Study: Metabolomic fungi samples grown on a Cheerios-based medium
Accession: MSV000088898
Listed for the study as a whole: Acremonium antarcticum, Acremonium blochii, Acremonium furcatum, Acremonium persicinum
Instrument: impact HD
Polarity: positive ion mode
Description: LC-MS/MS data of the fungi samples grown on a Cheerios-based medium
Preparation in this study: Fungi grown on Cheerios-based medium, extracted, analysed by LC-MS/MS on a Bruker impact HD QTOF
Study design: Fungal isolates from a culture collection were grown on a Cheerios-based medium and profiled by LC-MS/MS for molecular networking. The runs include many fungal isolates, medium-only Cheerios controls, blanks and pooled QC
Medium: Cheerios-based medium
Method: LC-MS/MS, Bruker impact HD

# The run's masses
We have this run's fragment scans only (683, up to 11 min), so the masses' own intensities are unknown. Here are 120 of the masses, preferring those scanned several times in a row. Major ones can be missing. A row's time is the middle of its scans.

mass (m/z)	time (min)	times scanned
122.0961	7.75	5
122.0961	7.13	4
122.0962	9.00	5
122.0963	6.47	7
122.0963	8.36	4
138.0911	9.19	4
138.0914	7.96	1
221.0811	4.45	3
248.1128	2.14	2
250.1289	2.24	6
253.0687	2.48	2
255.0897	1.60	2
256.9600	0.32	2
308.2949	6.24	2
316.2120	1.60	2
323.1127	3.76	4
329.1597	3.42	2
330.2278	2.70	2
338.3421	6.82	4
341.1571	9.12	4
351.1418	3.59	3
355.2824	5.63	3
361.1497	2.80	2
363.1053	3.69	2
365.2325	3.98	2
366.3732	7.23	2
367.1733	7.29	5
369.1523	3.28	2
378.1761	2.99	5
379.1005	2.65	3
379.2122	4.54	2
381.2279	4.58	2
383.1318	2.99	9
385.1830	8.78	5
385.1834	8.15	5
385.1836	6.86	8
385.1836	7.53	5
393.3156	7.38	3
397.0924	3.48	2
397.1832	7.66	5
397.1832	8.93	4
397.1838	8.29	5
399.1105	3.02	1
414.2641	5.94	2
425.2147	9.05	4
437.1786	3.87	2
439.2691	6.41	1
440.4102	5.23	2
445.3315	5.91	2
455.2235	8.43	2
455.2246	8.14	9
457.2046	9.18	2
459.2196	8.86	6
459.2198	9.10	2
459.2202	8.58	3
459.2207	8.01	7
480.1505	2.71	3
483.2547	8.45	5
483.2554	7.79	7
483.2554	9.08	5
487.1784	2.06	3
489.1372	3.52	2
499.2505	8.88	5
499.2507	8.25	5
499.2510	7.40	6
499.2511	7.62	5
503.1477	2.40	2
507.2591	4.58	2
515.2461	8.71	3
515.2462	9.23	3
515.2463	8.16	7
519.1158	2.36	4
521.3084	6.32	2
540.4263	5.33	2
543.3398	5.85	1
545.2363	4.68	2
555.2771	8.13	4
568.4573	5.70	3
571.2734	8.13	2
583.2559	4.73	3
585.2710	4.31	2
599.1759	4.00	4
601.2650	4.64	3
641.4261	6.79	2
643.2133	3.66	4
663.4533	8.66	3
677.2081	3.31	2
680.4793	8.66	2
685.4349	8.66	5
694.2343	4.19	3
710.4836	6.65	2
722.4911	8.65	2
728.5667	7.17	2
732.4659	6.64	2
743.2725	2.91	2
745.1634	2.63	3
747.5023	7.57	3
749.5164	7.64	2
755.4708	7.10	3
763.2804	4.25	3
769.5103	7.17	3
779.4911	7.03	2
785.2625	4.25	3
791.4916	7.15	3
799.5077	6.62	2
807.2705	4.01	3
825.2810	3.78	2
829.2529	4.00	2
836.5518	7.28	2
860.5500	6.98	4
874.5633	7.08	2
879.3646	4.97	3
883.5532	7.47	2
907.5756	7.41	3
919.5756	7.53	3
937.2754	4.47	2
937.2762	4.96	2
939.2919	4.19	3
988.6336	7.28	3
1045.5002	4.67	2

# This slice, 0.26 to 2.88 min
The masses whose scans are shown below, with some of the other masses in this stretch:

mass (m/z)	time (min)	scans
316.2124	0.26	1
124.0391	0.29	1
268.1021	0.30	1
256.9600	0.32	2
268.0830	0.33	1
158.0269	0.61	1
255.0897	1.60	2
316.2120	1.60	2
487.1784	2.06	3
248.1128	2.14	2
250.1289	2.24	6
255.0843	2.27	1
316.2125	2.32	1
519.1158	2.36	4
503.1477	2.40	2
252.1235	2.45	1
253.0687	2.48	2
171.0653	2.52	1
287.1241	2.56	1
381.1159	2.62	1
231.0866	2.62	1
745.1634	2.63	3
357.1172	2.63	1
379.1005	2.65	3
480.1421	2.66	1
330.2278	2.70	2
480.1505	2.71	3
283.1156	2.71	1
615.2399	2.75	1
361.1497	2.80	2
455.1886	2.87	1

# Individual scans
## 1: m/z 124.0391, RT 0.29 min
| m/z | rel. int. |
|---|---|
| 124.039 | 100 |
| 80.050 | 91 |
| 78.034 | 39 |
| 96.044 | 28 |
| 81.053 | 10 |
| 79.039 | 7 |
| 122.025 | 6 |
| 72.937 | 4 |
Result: Peaks explained: 96.044 C5H6NO+, 80.050 C5H6N+, 78.034 C5H4N+. C6H5NO2, seen as [M+H]+. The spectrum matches nicotinic acid, O=C(O)c1cccnc1 (MSI level 2). The spectrum does not separate it from Isonicotinic acid (O=C(O)c1ccncc1). Compound class: Organoheterocyclic compounds > Pyridines and derivatives.

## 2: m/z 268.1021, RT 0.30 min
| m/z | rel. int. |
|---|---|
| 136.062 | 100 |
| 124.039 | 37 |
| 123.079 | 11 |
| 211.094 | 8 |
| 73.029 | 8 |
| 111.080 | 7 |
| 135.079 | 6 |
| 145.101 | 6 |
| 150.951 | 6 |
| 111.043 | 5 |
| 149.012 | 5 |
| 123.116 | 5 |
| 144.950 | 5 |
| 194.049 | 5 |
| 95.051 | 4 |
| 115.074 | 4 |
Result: [M+H]+ of C10H13N5O4; best candidate, uncertain: Adenosine, Nc1ncnc2c1ncn2C1OC(CO)C(O)C1O. A better scan would help confirm this. (p = 0.55).
Ranked candidates for C10H13N5O4 [M+H]+:
- Adenosine, Nc1ncnc2c1ncn2C1OC(CO)C(O)C1O, p=0.55
- none of these, p=0.45

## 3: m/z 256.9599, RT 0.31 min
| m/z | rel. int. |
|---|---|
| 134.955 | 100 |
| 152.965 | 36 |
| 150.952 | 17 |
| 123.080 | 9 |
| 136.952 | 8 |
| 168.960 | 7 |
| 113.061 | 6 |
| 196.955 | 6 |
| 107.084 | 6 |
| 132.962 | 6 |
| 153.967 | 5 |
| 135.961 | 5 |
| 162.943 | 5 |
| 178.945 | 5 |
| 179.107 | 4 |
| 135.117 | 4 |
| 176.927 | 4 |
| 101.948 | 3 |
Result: Reads as inorganic or metal-containing ion. (p = 0.80)

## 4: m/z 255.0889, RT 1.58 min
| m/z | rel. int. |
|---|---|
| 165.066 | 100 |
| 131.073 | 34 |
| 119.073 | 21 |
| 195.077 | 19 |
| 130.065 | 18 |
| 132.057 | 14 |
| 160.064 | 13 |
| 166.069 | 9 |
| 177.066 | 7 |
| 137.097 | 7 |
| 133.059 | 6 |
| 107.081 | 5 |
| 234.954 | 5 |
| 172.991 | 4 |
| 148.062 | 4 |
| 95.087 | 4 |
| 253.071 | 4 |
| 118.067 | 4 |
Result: By mass alone: 137.097 C9H13O+, 130.065 C9H8N+. Often a marker: 130.065 (indole methylene); isomers are possible. Formula candidates: C13H11N4O2+ 0.08. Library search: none.

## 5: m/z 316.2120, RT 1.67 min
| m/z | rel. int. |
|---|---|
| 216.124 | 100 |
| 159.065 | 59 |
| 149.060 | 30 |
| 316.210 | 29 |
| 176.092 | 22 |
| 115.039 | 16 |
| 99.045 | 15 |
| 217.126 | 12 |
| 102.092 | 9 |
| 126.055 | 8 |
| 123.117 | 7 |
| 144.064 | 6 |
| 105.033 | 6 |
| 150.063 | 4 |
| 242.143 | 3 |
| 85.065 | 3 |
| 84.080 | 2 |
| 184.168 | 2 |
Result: Assigned product ions: 216.124 C10H18NO4+, 176.092 C7H14NO4+, 159.065 C7H11O4+, 149.060 C9H9O2+, 115.039 C5H7O3+, 99.045 C5H7O2+. Tentatively COC(=O)CCC(=O)OCCN1C(C)(C)CC(O)CC1(C)C or a related isomer (C16H29NO5, [M+H]+). (p = 0.52).
Ranked candidates for C16H29NO5 [M+H]+:
- COC(=O)CCC(=O)OCCN1C(C)(C)CC(O)CC1(C)C, p=0.41
- C=C(CC(=O)OC)OOCCN1C(C)(C)CC(O)CC1(C)C, p=0.07
- COC(=O)CCC(=O)OCCN1C(C)(C)CCC(O)C1(C)C, p=0.05
- none of these, p=0.47

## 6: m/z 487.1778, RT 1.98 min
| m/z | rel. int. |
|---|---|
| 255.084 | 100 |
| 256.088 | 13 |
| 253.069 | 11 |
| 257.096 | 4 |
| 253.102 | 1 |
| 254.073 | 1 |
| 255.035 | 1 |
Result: Formula candidates: C22H31O12+ 0.21. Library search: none.

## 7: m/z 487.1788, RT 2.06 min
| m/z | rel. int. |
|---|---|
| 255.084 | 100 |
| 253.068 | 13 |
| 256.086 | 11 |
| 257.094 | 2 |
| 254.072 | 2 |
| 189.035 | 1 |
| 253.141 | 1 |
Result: Formula candidates: C22H31O12+ 0.20. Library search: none.

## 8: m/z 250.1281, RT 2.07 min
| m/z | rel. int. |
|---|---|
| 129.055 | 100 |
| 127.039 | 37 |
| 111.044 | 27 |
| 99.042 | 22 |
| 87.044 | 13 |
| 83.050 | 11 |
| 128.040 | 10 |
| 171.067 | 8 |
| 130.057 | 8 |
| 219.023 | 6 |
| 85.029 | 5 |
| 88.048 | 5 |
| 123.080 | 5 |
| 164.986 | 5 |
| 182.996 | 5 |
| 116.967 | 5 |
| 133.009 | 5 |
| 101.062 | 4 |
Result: Assigned ions: 129.055 C6H9O3+, 127.039 C6H7O3+, 111.044 C6H7O2+. Likely formula C10H16O6 ([M+NH4]+, ion C10H20NO6+). (p = 0.89)

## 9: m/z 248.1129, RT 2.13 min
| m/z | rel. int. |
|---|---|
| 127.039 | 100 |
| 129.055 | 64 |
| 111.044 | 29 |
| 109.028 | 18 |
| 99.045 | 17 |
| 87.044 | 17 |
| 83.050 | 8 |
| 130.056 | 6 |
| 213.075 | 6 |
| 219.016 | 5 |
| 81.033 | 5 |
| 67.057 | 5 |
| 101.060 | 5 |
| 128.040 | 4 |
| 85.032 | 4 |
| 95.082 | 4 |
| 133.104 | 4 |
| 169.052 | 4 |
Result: Assigned ions: 129.055 C6H9O3+, 127.039 C6H7O3+, 111.044 C6H7O2+. Likely formula C10H14O6 ([M+NH4]+, ion C10H18NO6+). (p = 0.78)

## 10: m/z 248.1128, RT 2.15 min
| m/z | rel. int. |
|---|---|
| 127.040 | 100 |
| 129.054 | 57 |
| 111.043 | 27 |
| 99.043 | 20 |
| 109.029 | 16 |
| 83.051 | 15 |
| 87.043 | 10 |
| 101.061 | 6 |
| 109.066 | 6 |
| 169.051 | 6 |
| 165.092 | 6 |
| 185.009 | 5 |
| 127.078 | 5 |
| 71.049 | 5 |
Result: Fragments: 129.054 C6H9O3+, 127.040 C6H7O3+, 111.043 C6H7O2+, 109.029 C6H5O2+, 99.043 C5H7O2+, 87.043 C4H7O2+. Likely formula C10H14O6 ([M+NH4]+, ion C10H18NO6+). (p = 0.78)

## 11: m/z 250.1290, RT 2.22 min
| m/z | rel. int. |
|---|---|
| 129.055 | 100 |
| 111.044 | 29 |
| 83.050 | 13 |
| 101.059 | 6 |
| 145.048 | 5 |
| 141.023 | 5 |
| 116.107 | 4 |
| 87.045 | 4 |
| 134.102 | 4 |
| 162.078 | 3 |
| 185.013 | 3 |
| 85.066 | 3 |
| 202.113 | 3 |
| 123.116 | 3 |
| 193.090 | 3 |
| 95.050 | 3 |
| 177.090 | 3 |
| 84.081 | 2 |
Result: Fragment formulas: 129.055 C6H9O3+, 111.044 C6H7O2+. Likely formula C10H16O6 ([M+NH4]+, ion C10H20NO6+). (p = 0.92)

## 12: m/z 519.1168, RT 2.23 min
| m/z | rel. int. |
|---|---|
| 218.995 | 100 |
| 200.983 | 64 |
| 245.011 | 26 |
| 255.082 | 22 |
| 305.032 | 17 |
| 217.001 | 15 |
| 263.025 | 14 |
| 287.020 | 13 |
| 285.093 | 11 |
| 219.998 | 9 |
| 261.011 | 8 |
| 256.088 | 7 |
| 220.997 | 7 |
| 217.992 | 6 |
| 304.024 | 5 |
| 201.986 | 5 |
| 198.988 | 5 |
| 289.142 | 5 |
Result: Reads as iron adduct ion (FeC18H32O12Na+). (p = 0.58)

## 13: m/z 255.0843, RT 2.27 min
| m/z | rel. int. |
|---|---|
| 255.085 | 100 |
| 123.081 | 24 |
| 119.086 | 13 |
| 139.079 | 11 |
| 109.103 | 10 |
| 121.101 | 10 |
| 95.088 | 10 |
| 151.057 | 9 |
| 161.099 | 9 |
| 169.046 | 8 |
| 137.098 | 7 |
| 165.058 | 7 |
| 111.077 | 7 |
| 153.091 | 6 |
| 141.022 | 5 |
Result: Appears at about the same time as scan 8, and together they fit one molecule, C10H16O6, as [M+NH4]+ there and [M+Na]+ here. So this ion is probably C10H16NaO6+.

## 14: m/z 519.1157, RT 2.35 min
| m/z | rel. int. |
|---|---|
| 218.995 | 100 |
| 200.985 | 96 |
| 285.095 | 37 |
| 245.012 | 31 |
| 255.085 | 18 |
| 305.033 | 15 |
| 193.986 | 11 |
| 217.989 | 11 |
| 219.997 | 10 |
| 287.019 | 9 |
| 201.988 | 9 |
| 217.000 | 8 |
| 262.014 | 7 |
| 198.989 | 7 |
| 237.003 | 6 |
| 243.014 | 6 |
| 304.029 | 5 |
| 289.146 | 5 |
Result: Reads as iron adduct ion (FeC18H32O12Na+). (p = 0.58)

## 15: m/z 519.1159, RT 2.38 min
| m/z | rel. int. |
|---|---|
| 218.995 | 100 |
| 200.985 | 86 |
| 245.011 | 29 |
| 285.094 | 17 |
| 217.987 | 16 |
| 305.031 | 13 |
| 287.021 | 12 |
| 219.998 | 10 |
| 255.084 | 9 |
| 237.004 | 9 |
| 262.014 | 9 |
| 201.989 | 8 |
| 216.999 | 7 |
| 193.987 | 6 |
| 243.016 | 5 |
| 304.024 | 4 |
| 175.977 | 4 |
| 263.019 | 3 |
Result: Reads as iron adduct ion (FeC18H32O12Na+). (p = 0.58)

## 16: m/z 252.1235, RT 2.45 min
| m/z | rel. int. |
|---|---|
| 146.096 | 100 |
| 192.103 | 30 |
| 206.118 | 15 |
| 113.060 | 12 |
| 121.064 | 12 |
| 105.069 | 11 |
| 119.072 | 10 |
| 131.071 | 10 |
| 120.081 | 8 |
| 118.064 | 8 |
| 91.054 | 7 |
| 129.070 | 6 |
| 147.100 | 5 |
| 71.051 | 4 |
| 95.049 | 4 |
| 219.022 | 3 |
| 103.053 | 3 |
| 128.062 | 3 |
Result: Fragment formulas: 192.103 C11H14NO2+, 146.096 C10H12N+. Likely formula C13H17NO4 ([M+H]+, ion C13H18NO4+). (p = 0.98). Class: Carboxylic acids and derivatives.
Ranked candidates for C13H17NO4 [M+H]+:
- 1-methyl hydrogen 3-phenyl-2(s),2'(s)-iminodipropionate, COC(=O)C(Cc1ccccc1)NC(C)C(=O)O, p=0.24
- none of these, p=0.76

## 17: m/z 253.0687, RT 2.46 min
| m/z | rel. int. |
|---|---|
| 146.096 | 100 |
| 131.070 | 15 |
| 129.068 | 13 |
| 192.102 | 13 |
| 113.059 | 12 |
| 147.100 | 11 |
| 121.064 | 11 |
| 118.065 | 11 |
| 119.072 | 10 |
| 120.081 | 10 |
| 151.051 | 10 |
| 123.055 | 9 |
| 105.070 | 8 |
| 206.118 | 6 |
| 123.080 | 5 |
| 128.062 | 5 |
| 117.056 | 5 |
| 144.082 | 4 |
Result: By mass alone: 118.065 C8H8N+, 105.070 C8H9+. Formula: undetermined. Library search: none.

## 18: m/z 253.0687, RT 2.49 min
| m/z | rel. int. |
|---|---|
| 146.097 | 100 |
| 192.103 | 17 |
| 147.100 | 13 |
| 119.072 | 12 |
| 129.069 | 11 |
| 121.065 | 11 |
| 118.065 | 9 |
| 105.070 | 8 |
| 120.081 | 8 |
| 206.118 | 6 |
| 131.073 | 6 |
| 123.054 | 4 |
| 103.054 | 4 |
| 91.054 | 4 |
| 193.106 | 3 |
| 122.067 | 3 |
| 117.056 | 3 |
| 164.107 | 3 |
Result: By mass alone: 129.069 C10H9+, 118.065 C8H8N+. Formula: undetermined. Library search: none.

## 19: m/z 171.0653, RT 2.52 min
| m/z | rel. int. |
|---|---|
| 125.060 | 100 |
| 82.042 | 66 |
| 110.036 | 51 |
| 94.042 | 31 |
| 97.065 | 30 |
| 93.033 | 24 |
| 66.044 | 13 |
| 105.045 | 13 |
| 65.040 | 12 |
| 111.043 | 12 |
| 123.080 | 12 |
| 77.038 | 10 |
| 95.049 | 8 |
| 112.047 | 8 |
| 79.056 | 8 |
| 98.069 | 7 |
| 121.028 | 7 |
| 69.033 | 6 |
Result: Assigned ions: 125.060 C7H9O2+, 111.043 C6H7O2+, 97.065 C6H9O+, 93.033 C6H5O+. Likely formula C8H10O4 ([M+H]+, ion C8H11O4+). (p = 0.99).
Ranked candidates for C8H10O4 [M+H]+:
- Penicillic acid, C=C(C)C(=O)C(=CC(=O)O)OC, p=0.47
- 5-hydroxy-4-methoxy-5-prop-1-en-2-ylfuran-2-one, C=C(C)C1(O)OC(=O)C=C1OC, p=0.08
- Aspersclerotiorone G, C=C(OC)C1(O)OC(=O)C=C1C, p=0.06
- 3-methoxy-6,6-dimethylpyran-2,5-dione, COC1=CC(=O)C(C)(C)OC1=O, p=0.05
- none of these, p=0.34

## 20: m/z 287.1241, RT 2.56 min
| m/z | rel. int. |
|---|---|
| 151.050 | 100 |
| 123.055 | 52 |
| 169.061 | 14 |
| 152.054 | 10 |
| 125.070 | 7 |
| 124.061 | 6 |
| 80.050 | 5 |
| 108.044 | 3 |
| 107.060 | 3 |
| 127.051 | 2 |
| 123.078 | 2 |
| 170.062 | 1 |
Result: Tentative composition C15H20NaO4+. Another ion of the same compound would help confirm this. Much of the strong signal is not assigned to this ion.

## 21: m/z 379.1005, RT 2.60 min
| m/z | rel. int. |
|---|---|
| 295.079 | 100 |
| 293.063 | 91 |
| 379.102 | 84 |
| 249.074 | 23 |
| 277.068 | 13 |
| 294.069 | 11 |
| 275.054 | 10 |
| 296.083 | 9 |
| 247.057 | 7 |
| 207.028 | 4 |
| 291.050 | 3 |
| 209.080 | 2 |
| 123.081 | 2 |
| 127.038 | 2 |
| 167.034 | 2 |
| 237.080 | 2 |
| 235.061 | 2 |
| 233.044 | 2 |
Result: Likely formula C16H20O9 ([M+Na]+, ion C16H20NaO9+). Another ion of the same compound would help confirm this. (p = 0.73)

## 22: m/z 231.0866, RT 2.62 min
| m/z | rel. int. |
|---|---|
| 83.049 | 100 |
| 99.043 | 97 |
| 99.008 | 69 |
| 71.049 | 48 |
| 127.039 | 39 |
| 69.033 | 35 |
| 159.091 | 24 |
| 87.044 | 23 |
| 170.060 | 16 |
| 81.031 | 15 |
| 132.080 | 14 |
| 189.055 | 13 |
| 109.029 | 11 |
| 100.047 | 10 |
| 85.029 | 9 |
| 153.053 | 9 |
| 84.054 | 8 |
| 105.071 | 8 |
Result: Neutral losses: C5H8O4 to 99.043, C6H10O5 to 69.033. Assigned product ions: 127.039 C6H7O3+, 99.043 C5H7O2+, 99.008 C4H3O3+, 83.049 C5H7O+, 71.049 C4H7O+, 69.033 C4H5O+. Tentative composition C10H15O6+. (p = 0.88).
Ranked candidates for C10H14O6 [M+H]+:
- COCOC1C2CC(=O)C(O2)C1OC(C)=O, p=0.14
- CC(=O)OC1C(C)OC2CC(=O)OC2C1O, p=0.10
- CC(=O)OC1C(O)C(O)C=CC12OCCO2, p=0.10
- CC(=O)OC1COC2C(OC(C)=O)COC12, p=0.05
- none of these, p=0.61

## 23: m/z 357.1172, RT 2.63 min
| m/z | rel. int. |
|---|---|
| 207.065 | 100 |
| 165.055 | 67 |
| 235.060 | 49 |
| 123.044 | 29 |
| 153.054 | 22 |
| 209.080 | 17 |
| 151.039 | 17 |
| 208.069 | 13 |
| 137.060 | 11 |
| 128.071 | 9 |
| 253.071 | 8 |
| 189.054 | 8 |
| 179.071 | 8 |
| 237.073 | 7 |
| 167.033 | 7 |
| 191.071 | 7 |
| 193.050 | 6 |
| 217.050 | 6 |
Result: Appears at about the same time as scan 21, and the two masses fit one molecule, C16H20O9, as [M+Na]+ there and [M+H]+ here. That would make the ion C16H21O9+.

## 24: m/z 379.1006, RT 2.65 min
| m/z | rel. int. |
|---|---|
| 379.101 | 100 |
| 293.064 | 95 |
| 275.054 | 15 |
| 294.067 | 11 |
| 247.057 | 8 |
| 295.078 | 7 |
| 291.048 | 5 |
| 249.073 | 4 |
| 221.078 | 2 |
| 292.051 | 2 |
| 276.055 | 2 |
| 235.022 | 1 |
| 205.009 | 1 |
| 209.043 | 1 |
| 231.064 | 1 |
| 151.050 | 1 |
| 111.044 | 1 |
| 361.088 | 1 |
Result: Likely formula C16H20O9 ([M+Na]+, ion C16H20NaO9+). Another ion of the same compound would help confirm this. (p = 0.75)

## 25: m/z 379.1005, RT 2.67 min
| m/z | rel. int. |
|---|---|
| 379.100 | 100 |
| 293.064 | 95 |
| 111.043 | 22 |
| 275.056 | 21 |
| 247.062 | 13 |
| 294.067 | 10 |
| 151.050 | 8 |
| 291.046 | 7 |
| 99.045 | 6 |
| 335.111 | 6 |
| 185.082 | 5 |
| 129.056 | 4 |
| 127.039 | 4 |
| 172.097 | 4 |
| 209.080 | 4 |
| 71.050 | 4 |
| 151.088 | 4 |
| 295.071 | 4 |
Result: Likely formula C16H20O9 ([M+Na]+, ion C16H20NaO9+). Another ion of the same compound would help confirm this. (p = 0.75)

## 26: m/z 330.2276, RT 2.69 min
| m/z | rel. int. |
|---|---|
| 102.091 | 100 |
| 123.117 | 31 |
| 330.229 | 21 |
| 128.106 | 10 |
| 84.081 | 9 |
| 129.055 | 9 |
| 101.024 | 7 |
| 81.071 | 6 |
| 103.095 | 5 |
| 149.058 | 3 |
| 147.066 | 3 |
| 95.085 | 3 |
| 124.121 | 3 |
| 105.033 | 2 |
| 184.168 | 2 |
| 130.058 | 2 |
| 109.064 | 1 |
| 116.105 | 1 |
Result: Assigned ions: 128.106 C7H14NO+, 123.117 C9H15+, 102.091 C5H12NO+, 84.081 C5H10N+. Likely formula C17H31NO5 ([M+H]+, ion C17H32NO5+). (p = 0.90). Class: Fatty Acyls.
Ranked candidates for C17H31NO5 [M+H]+:
- CCOC(=O)CCC(=O)OC1CC(C)(C)N(CCO)C(C)(C)C1 (in silico), p=0.20
- CCOC(=O)CCC(=O)OC(C)N1C(C)(C)CC(O)CC1(C)C, p=0.03
- none of these, p=0.77

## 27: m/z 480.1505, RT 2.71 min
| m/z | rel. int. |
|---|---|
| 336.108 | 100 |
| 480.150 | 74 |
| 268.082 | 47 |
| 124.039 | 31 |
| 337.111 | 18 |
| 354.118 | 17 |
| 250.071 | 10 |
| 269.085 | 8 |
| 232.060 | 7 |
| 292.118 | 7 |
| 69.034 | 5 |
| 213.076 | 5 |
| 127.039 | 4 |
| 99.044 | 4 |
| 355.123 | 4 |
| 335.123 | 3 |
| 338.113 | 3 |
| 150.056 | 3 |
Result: Formula candidates: C22H26NO11+ 0.52. Assuming C22H26NO11+: peaks explained: 354.118 C16H20NO8+, 336.108 C16H18NO7+, 268.082 C12H14NO6+, 250.071 C12H12NO5+. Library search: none.

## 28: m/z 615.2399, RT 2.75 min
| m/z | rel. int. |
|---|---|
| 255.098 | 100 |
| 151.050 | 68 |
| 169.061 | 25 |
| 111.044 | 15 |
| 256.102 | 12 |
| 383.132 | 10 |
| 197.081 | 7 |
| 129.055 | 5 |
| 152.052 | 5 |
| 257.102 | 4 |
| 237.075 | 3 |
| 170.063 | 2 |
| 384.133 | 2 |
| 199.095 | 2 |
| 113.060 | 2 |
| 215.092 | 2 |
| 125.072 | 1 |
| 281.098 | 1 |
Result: Formula candidates: C27H39N2O14+ 0.20. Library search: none.

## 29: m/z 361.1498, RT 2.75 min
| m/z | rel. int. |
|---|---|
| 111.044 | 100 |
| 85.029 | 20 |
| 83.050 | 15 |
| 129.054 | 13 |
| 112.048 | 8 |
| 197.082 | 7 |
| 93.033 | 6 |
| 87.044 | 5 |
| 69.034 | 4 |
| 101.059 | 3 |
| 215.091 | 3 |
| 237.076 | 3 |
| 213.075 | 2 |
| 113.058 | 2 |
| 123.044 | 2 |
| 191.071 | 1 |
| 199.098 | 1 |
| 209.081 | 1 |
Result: Assigned product ions: 111.044 C6H7O2+, 85.029 C4H5O2+, 83.050 C5H7O+. Likely formula C16H24O9 ([M+H]+, ion C16H25O9+). (p = 0.86)

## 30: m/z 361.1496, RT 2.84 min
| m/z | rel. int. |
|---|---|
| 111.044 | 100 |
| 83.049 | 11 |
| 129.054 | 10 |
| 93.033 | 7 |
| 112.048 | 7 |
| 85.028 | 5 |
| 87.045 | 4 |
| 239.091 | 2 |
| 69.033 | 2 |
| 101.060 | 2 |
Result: Fragment formulas: 129.054 C6H9O3+, 111.044 C6H7O2+, 93.033 C6H5O+, 87.045 C4H7O2+, 85.028 C4H5O2+, 83.049 C5H7O+. Likely formula C16H24O9 ([M+H]+, ion C16H25O9+). (p = 0.86)

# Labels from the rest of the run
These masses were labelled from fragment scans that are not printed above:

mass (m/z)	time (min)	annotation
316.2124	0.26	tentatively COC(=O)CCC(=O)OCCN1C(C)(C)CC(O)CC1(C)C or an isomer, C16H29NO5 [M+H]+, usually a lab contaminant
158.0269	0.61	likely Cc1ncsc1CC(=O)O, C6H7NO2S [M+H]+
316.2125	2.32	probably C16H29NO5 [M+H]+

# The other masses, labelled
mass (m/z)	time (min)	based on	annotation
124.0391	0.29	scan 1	putatively nicotinic acid or an isomer, C6H5NO2 [M+H]+
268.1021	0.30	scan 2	tentatively Adenosine, C10H13N5O4 [M+H]+
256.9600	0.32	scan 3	probably an inorganic or metal-containing ion
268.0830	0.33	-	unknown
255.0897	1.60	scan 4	unknown
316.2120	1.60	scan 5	tentatively COC(=O)CCC(=O)OCCN1C(C)(C)CC(O)CC1(C)C or an isomer, C16H29NO5 [M+H]+, usually a lab contaminant
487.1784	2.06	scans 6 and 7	unknown
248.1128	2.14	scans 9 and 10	probably C10H14O6 [M+NH4]+
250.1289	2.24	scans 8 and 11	probably C10H16O6 [M+NH4]+
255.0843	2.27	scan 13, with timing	probably [M+Na]+ of the molecule that gives 250.1289 (C10H16O6)
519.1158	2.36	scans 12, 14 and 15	probably an iron adduct ion
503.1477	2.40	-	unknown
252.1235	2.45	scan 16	probably C13H17NO4 [M+H]+
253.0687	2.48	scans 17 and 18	unknown
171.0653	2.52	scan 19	probably C8H10O4 [M+H]+
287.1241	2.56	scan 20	tentatively C15H20NaO4+ (the spectrum may be mixed)
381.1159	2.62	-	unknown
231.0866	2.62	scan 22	tentatively C10H15O6+
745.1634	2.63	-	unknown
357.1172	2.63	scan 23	probably C16H20O9 [M+H]+
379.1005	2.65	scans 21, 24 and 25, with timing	probably [M+Na]+ of the molecule that gives 357.1172 (C16H20O9)
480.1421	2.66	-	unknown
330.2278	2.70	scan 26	probably C17H31NO5 [M+H]+
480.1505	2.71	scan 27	unknown
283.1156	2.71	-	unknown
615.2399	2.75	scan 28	unknown
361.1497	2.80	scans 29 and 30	probably C16H24O9 [M+H]+
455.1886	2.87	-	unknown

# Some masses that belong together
- At 2.24 min, 2 masses probably come from one molecule, C10H16O6: 250.1289 [M+NH4]+ and 255.0843 [M+Na]+.
- At 2.63 min, 2 masses probably come from one molecule, C16H20O9: 357.1172 [M+H]+ and 379.1005 [M+Na]+.